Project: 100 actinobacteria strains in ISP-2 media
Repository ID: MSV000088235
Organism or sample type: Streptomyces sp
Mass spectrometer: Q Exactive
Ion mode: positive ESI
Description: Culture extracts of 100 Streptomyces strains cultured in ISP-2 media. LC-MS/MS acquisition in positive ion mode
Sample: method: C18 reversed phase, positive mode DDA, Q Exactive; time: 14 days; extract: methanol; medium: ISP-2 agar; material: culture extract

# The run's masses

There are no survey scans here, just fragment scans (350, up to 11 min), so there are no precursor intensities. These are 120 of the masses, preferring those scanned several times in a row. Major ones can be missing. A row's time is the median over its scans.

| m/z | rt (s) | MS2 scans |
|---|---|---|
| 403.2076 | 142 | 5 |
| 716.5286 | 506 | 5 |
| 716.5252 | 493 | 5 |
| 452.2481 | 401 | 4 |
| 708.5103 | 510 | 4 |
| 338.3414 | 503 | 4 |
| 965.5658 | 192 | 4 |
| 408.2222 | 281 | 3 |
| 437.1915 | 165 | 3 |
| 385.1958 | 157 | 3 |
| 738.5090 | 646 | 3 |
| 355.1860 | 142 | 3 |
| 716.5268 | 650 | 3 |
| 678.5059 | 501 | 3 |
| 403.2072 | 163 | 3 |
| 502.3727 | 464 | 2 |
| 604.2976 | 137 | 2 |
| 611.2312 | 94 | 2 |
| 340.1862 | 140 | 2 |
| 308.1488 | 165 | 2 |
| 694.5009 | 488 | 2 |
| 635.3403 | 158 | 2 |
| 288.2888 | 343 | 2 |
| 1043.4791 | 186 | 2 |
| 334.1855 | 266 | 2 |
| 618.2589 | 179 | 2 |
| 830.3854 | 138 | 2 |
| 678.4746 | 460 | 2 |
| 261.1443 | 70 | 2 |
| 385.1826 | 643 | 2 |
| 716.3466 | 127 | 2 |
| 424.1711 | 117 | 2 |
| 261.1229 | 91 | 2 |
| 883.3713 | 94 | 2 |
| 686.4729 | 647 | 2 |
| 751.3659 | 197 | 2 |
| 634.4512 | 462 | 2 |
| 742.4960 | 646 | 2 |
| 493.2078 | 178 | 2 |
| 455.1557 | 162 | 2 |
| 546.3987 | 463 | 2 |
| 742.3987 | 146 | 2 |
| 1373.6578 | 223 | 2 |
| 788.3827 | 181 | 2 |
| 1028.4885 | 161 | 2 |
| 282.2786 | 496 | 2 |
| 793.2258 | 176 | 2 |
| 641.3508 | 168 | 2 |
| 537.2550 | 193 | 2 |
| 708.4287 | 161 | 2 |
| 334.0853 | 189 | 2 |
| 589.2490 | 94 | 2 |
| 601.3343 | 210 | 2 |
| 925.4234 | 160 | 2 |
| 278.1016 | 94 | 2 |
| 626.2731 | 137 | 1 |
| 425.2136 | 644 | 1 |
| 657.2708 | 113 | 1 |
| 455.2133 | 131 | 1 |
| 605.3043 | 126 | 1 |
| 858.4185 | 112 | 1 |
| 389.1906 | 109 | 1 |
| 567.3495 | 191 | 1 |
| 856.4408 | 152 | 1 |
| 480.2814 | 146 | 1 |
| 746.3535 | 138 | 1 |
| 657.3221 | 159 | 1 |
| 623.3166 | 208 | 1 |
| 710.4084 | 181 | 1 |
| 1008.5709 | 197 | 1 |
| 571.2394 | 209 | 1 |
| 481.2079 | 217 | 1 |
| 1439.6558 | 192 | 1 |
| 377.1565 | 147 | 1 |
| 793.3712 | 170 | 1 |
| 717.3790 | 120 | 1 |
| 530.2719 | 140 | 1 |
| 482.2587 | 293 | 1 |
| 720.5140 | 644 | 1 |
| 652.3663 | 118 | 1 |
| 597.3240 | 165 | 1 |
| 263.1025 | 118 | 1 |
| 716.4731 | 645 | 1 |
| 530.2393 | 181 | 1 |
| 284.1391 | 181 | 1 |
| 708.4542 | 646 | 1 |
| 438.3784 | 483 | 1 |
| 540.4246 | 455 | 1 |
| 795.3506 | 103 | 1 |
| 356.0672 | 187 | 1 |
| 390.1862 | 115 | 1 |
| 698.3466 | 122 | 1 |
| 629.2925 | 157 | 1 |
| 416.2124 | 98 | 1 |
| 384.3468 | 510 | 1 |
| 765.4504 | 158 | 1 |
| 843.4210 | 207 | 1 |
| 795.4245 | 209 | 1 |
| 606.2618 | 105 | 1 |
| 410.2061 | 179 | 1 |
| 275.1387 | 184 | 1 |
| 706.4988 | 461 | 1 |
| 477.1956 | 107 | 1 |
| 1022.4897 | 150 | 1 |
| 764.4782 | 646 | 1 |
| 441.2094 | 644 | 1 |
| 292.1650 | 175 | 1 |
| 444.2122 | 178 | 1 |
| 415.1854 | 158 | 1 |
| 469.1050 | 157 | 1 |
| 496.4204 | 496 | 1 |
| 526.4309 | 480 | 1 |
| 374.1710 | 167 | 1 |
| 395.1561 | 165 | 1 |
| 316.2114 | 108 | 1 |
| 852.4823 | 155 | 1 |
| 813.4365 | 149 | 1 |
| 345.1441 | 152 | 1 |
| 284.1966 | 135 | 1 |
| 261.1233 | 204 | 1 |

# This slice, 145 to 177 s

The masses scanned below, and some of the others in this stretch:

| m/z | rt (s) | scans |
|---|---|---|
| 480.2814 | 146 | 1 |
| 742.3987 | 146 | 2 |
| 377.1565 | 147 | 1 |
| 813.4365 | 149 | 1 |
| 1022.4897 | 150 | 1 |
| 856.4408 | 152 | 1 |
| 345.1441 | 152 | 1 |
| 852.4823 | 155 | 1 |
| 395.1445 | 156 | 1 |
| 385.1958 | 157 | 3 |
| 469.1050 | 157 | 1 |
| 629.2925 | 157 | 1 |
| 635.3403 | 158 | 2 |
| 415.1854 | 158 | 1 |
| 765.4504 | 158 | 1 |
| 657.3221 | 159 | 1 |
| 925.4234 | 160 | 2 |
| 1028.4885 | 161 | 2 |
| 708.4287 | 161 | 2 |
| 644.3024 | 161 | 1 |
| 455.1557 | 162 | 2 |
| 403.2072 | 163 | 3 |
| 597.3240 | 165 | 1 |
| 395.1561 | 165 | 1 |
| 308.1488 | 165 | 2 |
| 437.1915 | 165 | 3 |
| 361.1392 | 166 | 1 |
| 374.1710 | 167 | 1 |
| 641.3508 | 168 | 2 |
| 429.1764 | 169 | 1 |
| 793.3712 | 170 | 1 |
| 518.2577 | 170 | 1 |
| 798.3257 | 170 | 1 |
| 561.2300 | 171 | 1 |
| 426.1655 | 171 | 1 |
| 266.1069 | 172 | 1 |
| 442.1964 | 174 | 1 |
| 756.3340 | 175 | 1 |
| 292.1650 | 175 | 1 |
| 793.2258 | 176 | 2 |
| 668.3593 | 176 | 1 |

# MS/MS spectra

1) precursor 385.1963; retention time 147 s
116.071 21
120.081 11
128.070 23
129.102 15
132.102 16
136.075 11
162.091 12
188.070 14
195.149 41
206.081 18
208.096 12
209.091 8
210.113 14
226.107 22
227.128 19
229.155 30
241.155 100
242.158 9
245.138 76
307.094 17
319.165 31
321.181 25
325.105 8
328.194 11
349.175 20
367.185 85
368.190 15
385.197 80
C18H29N2O7+; most likely C18H28N2O7 as [M+H]+. No structure assigned. (p = 0.82).
Annotated peaks:
- m/z 116.071 C5H10NO2+
- m/z 120.081 C8H10N+
- m/z 128.070 C6H10NO2+
- m/z 129.102 C6H13N2O+
- m/z 132.102 C6H14NO2+
- m/z 136.075 C8H10NO+
- m/z 162.091 C10H12NO+
- m/z 188.070 C11H10NO2+
- m/z 195.149 C11H19N2O+ (loss of C7H10O6)
- m/z 206.081 C11H12NO3+ (loss of C7H17NO4)
- m/z 208.096 C11H14NO3+ (loss of C7H15NO4)
- m/z 209.091 C10H13N2O3+ (loss of C8H16O4)
- m/z 210.113 C11H16NO3+ (loss of C7H13NO4)
- m/z 226.107 C11H16NO4+ (loss of C7H13NO3)
- m/z 227.128 C12H19O4+ (loss of C6H10N2O3)
- m/z 229.155 C11H21N2O3+ (loss of C7H8O4)
- m/z 241.155 C12H21N2O3+ (loss of C6H8O4)
- m/z 245.138 C12H21O5+ (loss of C6H8N2O2)
- m/z 319.165 C17H23N2O4+
- m/z 321.181 C17H25N2O4+ (loss of CH2O2 + H2O)
- m/z 349.175 C18H25N2O5+ (loss of 2 H2O)
- m/z 367.185 C18H27N2O6+ (loss of H2O)
- m/z 385.197 precursor

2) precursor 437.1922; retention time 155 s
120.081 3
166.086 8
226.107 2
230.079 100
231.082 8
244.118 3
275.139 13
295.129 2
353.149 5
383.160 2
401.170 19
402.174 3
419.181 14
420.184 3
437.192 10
Neutral losses: H2O to 419.181, 2 H2O to 401.170, C6H10O5 to 275.139. Ranked ion formulas (unconfirmed): C21H29N2O8+, score 0.76. Top candidate: [M+H]+ of C21H28N2O8. Assuming C21H29N2O8+: assigned ions: 419.181 C21H27N2O7+, 401.170 C21H25N2O6+, 353.149 C20H21N2O4+, 275.139 C15H19N2O3+, 166.086 C9H12NO2+. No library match.

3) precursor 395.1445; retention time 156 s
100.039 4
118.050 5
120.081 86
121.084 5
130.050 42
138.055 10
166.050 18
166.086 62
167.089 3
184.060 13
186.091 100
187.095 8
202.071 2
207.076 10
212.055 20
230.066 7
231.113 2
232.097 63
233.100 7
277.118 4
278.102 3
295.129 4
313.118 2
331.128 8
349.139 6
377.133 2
C18H23N2O8+; most likely C18H22N2O8 as [M+H]+. No structure assigned. (p = 1.00).
Annotated peaks:
- m/z 118.050 C4H8NO3+
- m/z 120.081 C8H10N+
- m/z 130.050 C5H8NO3+
- m/z 138.055 C7H8NO2+
- m/z 166.050 C8H8NO3+
- m/z 166.086 C9H12NO2+
- m/z 184.060 C8H10NO4+
- m/z 186.091 C12H12NO+
- m/z 207.076 C10H11N2O3+ (loss of C8H12O5)
- m/z 212.055 C9H10NO5+ (loss of C9H13NO3)
- m/z 230.066 C9H12NO6+ (loss of C9H11NO2)
- m/z 232.097 C13H14NO3+ (loss of C5H9NO5)
- m/z 295.129 C14H19N2O5+ (loss of C4H4O3)
- m/z 331.128 C17H19N2O5+ (loss of CH2O2 + H2O)
- m/z 349.139 C17H21N2O6+ (loss of CH2O2)
Structure candidates for C18H22N2O8 [M+H]+, most likely first:
- 16% O=C(O)CCC(=O)NC(CCC(=O)NC(Cc1ccccc1)C(=O)O)C(=O)O (in silico)
- 84% not listed

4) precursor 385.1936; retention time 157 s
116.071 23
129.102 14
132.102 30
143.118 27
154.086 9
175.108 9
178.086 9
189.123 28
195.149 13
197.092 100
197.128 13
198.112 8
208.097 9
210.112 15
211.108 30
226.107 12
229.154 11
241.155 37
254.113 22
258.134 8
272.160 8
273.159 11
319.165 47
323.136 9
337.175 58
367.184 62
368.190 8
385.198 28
Neutral losses: H2O to 367.184. Fragments with one fitting formula: 116.071 C5H10NO2+. Formula: undetermined. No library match.

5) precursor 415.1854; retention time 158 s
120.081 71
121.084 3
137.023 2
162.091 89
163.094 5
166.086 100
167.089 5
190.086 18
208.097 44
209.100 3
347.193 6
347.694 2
Ion formula C22H27N2O6+; adduct and structure open. (p = 0.98). Class: Carboxylic acids and derivatives.
Annotated peaks:
- m/z 120.081 C8H10N+
- m/z 162.091 C10H12NO+
- m/z 166.086 C9H12NO2+
- m/z 190.086 C11H12NO2+
- m/z 208.097 C11H14NO3+

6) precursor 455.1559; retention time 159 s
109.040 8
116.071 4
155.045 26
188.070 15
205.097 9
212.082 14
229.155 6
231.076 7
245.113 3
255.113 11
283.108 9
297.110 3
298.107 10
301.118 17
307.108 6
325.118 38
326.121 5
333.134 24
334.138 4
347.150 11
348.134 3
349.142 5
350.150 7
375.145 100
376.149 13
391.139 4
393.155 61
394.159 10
Ranked ion formulas (unconfirmed): C22H23N4O7+, score 0.58. Top candidate: [M+H]+ of C22H22N4O7. Assuming C22H23N4O7+: assigned product ions: 393.155 C21H21N4O4+, 391.139 C21H19N4O4+, 350.150 C20H20N3O3+, 325.118 C18H17N2O4+, 307.108 C18H15N2O3+, 301.118 C16H17N2O4+, 298.107 C17H16NO4+, 283.108 C16H15N2O3+, 255.113 C15H15N2O2+, 231.076 C12H11N2O3+, 212.082 C12H10N3O+, 205.097 C11H13N2O2+, 188.070 C11H10NO2+, 155.045 C6H7N2O3+, 116.071 C5H10NO2+, 109.040 C5H5N2O+. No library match.

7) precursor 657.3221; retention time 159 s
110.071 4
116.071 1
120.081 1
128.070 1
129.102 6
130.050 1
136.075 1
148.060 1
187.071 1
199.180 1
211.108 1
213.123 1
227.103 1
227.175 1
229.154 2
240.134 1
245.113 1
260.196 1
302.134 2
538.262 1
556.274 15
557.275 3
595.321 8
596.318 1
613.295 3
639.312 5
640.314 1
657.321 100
C30H46N6NaO9+; most likely C30H46N6O9 as [M+Na]+. No structure assigned. (p = 0.95).
Annotated peaks:
- m/z 110.071 C5H8N3+
- m/z 116.071 C5H10NO2+
- m/z 120.081 C8H10N+
- m/z 128.070 C6H10NO2+
- m/z 129.102 C6H13N2O+
- m/z 130.050 C5H8NO3+
- m/z 136.075 C8H10NO+
- m/z 199.180 C11H23N2O+
- m/z 211.108 C10H15N2O3+
- m/z 213.123 C10H17N2O3+
- m/z 227.175 C12H23N2O2+
- m/z 229.154 C11H21N2O3+
- m/z 240.134 C11H18N3O3+
- m/z 260.196 C12H26N3O3+
- m/z 302.134 C12H20N3O6+
- m/z 538.262 C26H37N5NaO6+ (loss of C4H9NO3)
- m/z 595.321 C29H44N6NaO6+ (loss of CH2O3)
- m/z 639.312 C30H44N6NaO8+ (loss of H2O)
- m/z 657.321 precursor

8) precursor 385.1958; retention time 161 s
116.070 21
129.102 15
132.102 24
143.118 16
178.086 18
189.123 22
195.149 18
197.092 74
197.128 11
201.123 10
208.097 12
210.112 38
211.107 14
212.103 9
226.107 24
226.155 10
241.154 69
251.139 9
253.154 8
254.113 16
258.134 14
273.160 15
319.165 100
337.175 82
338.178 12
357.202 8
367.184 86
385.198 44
Best ion formula, uncertain: C18H29N2O7+. Another ion of the same compound would help confirm this. (p = 0.70).
Annotated peaks:
- m/z 116.070 C5H10NO2+
- m/z 129.102 C6H13N2O+
- m/z 132.102 C6H14NO2+
- m/z 143.118 C7H15N2O+
- m/z 178.086 C10H12NO2+
- m/z 189.123 C8H17N2O3+ (loss of C10H12O4)
- m/z 195.149 C11H19N2O+ (loss of C7H10O6)
- m/z 197.092 C9H13N2O3+ (loss of C9H16O4)
- m/z 197.128 C10H17N2O2+ (loss of C8H12O5)
- m/z 201.123 C9H17N2O3+ (loss of C9H12O4)
- m/z 208.097 C11H14NO3+ (loss of C7H15NO4)
- m/z 210.112 C11H16NO3+ (loss of C7H13NO4)
- m/z 211.107 C10H15N2O3+ (loss of C8H14O4)
- m/z 226.107 C11H16NO4+ (loss of C7H13NO3)
- m/z 241.154 C12H21N2O3+ (loss of C6H8O4)
- m/z 251.139 C13H19N2O3+ (loss of C5H10O4)
- m/z 253.154 C13H21N2O3+ (loss of C5H8O4)
- m/z 258.134 C12H20NO5+ (loss of C6H9NO2)
- m/z 273.160 C16H21N2O2+
- m/z 319.165 C17H23N2O4+
- m/z 337.175 C17H25N2O5+ (loss of CH4O2)
- m/z 357.202 C17H29N2O6+ (loss of CO)
- m/z 385.198 precursor

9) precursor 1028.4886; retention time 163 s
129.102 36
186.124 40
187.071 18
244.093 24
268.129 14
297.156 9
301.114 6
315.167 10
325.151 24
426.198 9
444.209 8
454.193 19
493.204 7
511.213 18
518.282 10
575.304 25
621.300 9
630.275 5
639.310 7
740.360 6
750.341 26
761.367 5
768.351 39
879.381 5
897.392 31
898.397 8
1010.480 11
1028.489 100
Neutral losses: H2O to 1010.480. Formula: undetermined. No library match.

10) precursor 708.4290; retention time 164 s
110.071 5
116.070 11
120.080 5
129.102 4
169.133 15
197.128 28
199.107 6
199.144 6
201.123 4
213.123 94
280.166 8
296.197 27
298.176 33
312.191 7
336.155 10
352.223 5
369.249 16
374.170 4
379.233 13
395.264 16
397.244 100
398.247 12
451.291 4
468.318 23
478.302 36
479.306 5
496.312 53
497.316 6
[M+H]+ of C34H57N7O9; probably CC(C)C(NC(=O)C(NC(=O)C1CCCN1C(=O)C(N)C(C)O)C(C)C)C(=O)NC(C(=O)N1CCCC1C(=O)N1CCCC1C(=O)O)C(C)C or a near isomer. (p = 0.80).
Annotated peaks:
- m/z 110.071 C5H8N3+
- m/z 116.070 C5H10NO2+
- m/z 120.080 C8H10N+
- m/z 129.102 C6H13N2O+
- m/z 169.133 C9H17N2O+
- m/z 197.128 C10H17N2O2+
- m/z 199.107 C9H15N2O3+
- m/z 199.144 C10H19N2O2+
- m/z 213.123 C10H17N2O3+
- m/z 280.166 C14H22N3O3+
- m/z 296.197 C15H26N3O3+
- m/z 312.191 C15H26N3O4+
- m/z 336.155 C16H22N3O5+
- m/z 496.312 C24H42N5O6+

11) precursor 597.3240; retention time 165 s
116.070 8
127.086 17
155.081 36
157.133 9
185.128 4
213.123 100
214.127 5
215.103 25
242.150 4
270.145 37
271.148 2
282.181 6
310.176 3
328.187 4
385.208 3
Fragments with one fitting formula: 116.070 C5H10NO2+. Formula: undetermined. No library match.

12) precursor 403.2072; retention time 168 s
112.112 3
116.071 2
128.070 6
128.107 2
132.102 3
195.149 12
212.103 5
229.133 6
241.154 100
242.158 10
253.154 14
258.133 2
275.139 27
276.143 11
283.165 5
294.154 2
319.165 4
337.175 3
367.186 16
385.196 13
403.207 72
C18H31N2O8+; most likely C18H30N2O8 as [M+H]+. No structure assigned. (p = 0.83).
Annotated peaks:
- m/z 128.070 C6H10NO2+
- m/z 195.149 C11H19N2O+
- m/z 241.154 C12H21N2O3+ (loss of C6H10O5)
- m/z 253.154 C13H21N2O3+ (loss of C5H10O5)
- m/z 275.139 C15H19N2O3+
- m/z 283.165 C14H23N2O4+ (loss of C4H8O4)
- m/z 367.186 C18H27N2O6+ (loss of 2 H2O)
- m/z 385.196 C18H29N2O7+ (loss of H2O)
- m/z 403.207 precursor

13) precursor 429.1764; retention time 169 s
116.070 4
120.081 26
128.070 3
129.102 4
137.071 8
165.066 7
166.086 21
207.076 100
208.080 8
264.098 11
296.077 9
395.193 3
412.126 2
Fragments with one fitting formula: 120.081 C8H10N+. Often a marker: 120.081 (phenylalanine immonium); isomers are possible. Ranked ion formulas (unconfirmed): C21H25N4O6+, score 0.42. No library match.

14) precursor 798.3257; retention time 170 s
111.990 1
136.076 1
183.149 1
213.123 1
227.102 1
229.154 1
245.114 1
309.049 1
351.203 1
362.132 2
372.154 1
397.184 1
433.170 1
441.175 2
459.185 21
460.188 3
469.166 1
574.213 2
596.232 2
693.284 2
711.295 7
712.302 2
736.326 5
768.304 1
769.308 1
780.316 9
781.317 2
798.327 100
C35H49N7NaO13+; most likely C35H49N7O13 as [M+Na]+. No structure assigned. (p = 0.87). Class: Polypeptides. Another ion of the same compound would help confirm this.
Annotated peaks:
- m/z 136.076 C8H10NO+
- m/z 183.149 C10H19N2O+
- m/z 213.123 C10H17N2O3+
- m/z 229.154 C11H21N2O3+
- m/z 693.284 C32H42N6NaO10+ (loss of C3H7NO3)
- m/z 736.326 C34H47N7NaO10+ (loss of CH2O3)
- m/z 780.316 C35H47N7NaO12+ (loss of H2O)
- m/z 798.327 precursor

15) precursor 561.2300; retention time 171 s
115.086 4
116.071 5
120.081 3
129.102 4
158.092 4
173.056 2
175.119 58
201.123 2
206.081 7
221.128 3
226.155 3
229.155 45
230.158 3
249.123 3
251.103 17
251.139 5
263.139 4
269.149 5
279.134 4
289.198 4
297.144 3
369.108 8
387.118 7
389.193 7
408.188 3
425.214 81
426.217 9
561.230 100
C25H33N6O9+; most likely C25H32N6O9 as [M+H]+. No structure assigned. (p = 0.98).
Annotated peaks:
- m/z 115.086 C5H11N2O+
- m/z 116.071 C5H10NO2+
- m/z 120.081 C8H10N+
- m/z 129.102 C6H13N2O+
- m/z 158.092 C6H12N3O2+
- m/z 175.119 C6H15N4O2+
- m/z 206.081 C11H12NO3+
- m/z 221.128 C12H17N2O2+
- m/z 226.155 C11H20N3O2+
- m/z 229.155 C11H21N2O3+
- m/z 249.123 C13H17N2O3+
- m/z 251.139 C13H19N2O3+
- m/z 263.139 C14H19N2O3+
- m/z 269.149 C13H21N2O4+
- m/z 289.198 C11H25N6O3+
- m/z 369.108 C19H17N2O6+ (loss of C6H16N4O3)
- m/z 387.118 C19H19N2O7+ (loss of C6H14N4O2)
- m/z 425.214 C18H29N6O6+ (loss of C7H4O3)
- m/z 561.230 precursor
Structure candidates for C25H32N6O9 [M+H]+, most likely first:
- 15% N=C(N)NCCCC(NC(=O)C(CCCNC(=O)c1cccc(O)c1O)NC(=O)c1cccc(O)c1O)C(=O)O (in silico)
- 85% not listed

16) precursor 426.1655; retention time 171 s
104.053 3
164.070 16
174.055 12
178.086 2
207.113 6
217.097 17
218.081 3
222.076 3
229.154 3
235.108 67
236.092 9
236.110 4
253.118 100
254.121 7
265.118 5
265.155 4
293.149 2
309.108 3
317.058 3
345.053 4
Ranked ion formulas (unconfirmed): C22H24N3O6+, score 0.55. Top candidate: [M+H]+ of C22H23N3O6. Assuming C22H24N3O6+: assigned product ions: 265.118 C13H17N2O4+, 253.118 C12H17N2O4+, 236.092 C12H14NO4+, 235.108 C12H15N2O3+, 217.097 C12H13N2O2+, 207.113 C11H15N2O2+, 174.055 C10H8NO2+, 164.070 C9H10NO2+. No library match.

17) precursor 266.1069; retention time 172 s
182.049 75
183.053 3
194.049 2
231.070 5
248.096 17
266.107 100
[M+H]+ of C11H15N5OS, probably CSc1nc(NCC=C(C)CO)c2[nH]cnc2n1. (p = 0.80).
Annotated peaks:
- m/z 182.049 C6H8N5S+ (piece *Nc1nc(SC)nc2nc[nH]c12)
- m/z 231.070 C11H11N4S+ (loss of H2O + NH3)
- m/z 248.096 C11H14N5S+ (loss of H2O)
- m/z 266.107 precursor
Structure candidates for C11H15N5OS [M+H]+, most likely first:
- 80% CSc1nc(NCC=C(C)CO)c2[nH]cnc2n1
- 20% not listed

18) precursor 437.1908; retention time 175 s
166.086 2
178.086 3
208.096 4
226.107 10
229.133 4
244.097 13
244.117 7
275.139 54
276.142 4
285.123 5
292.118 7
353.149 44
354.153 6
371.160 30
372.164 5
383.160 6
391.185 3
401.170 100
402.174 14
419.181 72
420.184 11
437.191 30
C21H29N2O8+; most likely C21H28N2O8 as [M+H]+. No structure assigned. (p = 0.90).
Annotated peaks:
- m/z 226.107 C11H16NO4+
- m/z 244.097 C14H14NO3+ (loss of C7H15NO5)
- m/z 244.117 C11H18NO5+ (loss of C10H11NO3)
- m/z 275.139 C15H19N2O3+ (loss of C6H10O5)
- m/z 285.123 C16H17N2O3+ (loss of C5H12O5)
- m/z 292.118 C15H18NO5+ (loss of C6H11NO3)
- m/z 353.149 C20H21N2O4+
- m/z 371.160 C20H23N2O5+
- m/z 383.160 C21H23N2O5+ (loss of 3 H2O)
- m/z 401.170 C21H25N2O6+ (loss of 2 H2O)
- m/z 419.181 C21H27N2O7+ (loss of H2O)
- m/z 437.191 precursor

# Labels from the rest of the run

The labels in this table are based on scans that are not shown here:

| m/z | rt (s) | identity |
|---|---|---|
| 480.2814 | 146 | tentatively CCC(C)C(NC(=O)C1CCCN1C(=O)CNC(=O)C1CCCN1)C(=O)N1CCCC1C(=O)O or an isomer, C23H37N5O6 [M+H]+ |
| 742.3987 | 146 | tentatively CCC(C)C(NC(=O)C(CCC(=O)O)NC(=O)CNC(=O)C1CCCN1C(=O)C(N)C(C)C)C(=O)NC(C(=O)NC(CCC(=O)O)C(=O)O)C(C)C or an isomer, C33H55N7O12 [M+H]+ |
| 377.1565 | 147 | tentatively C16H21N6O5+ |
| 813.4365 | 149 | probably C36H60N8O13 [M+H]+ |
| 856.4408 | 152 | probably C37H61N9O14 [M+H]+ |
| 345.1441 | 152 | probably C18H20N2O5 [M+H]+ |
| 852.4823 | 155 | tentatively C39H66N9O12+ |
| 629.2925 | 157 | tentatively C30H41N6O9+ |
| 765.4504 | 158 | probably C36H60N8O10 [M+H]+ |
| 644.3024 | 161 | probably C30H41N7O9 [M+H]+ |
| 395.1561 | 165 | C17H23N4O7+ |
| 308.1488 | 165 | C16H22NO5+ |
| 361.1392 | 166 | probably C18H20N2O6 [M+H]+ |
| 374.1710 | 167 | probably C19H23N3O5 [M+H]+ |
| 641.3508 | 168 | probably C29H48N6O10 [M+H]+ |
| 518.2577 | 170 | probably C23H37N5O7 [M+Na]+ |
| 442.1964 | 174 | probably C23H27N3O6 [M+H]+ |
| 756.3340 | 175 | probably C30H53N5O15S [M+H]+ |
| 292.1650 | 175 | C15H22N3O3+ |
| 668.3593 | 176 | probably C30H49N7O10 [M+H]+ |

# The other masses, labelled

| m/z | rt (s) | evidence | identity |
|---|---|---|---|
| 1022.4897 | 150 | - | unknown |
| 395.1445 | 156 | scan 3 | probably C18H22N2O8 [M+H]+ |
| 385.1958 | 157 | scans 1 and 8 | probably C18H28N2O7 [M+H]+ |
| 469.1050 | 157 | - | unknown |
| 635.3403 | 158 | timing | probably [M+H]+ of the molecule that gives 657.3221 (C30H46N6O9) |
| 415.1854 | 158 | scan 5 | C22H27N2O6+ |
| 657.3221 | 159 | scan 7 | probably C30H46N6O9 [M+Na]+ |
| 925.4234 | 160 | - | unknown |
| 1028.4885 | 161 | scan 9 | unknown |
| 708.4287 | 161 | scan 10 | likely CC(C)C(NC(=O)C(NC(=O)C1CCCN1C(=O)C(N)C(C)O)C(C)C)C(=O)NC(C(=O)N1CCCC1C(=O)N1CCCC1C(=O)O)C(C)C or an isomer, C34H57N7O9 [M+H]+ |
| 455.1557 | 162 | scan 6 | unknown |
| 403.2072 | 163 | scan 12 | probably C18H30N2O8 [M+H]+ |
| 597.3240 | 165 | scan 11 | unknown |
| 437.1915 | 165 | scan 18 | probably C21H28N2O8 [M+H]+ |
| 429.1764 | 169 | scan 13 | unknown |
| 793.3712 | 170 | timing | probably [M+NH4]+ of the molecule that gives 798.3257 (C35H49N7O13) |
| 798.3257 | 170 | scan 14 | probably C35H49N7O13 [M+Na]+ |
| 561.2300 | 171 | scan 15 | probably C25H32N6O9 [M+H]+ |
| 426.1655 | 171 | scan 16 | unknown |
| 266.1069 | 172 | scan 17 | likely CSc1nc(NCC=C(C)CO)c2[nH]cnc2n1, C11H15N5OS [M+H]+ |
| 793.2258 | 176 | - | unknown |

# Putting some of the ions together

- At 159 s, 2 masses probably come from one molecule, C30H46N6O9: 657.3221 [M+Na]+ and 635.3403 [M+H]+.
- At 170 s, 2 masses probably come from one molecule, C35H49N7O13: 798.3257 [M+Na]+ and 793.3712 [M+NH4]+.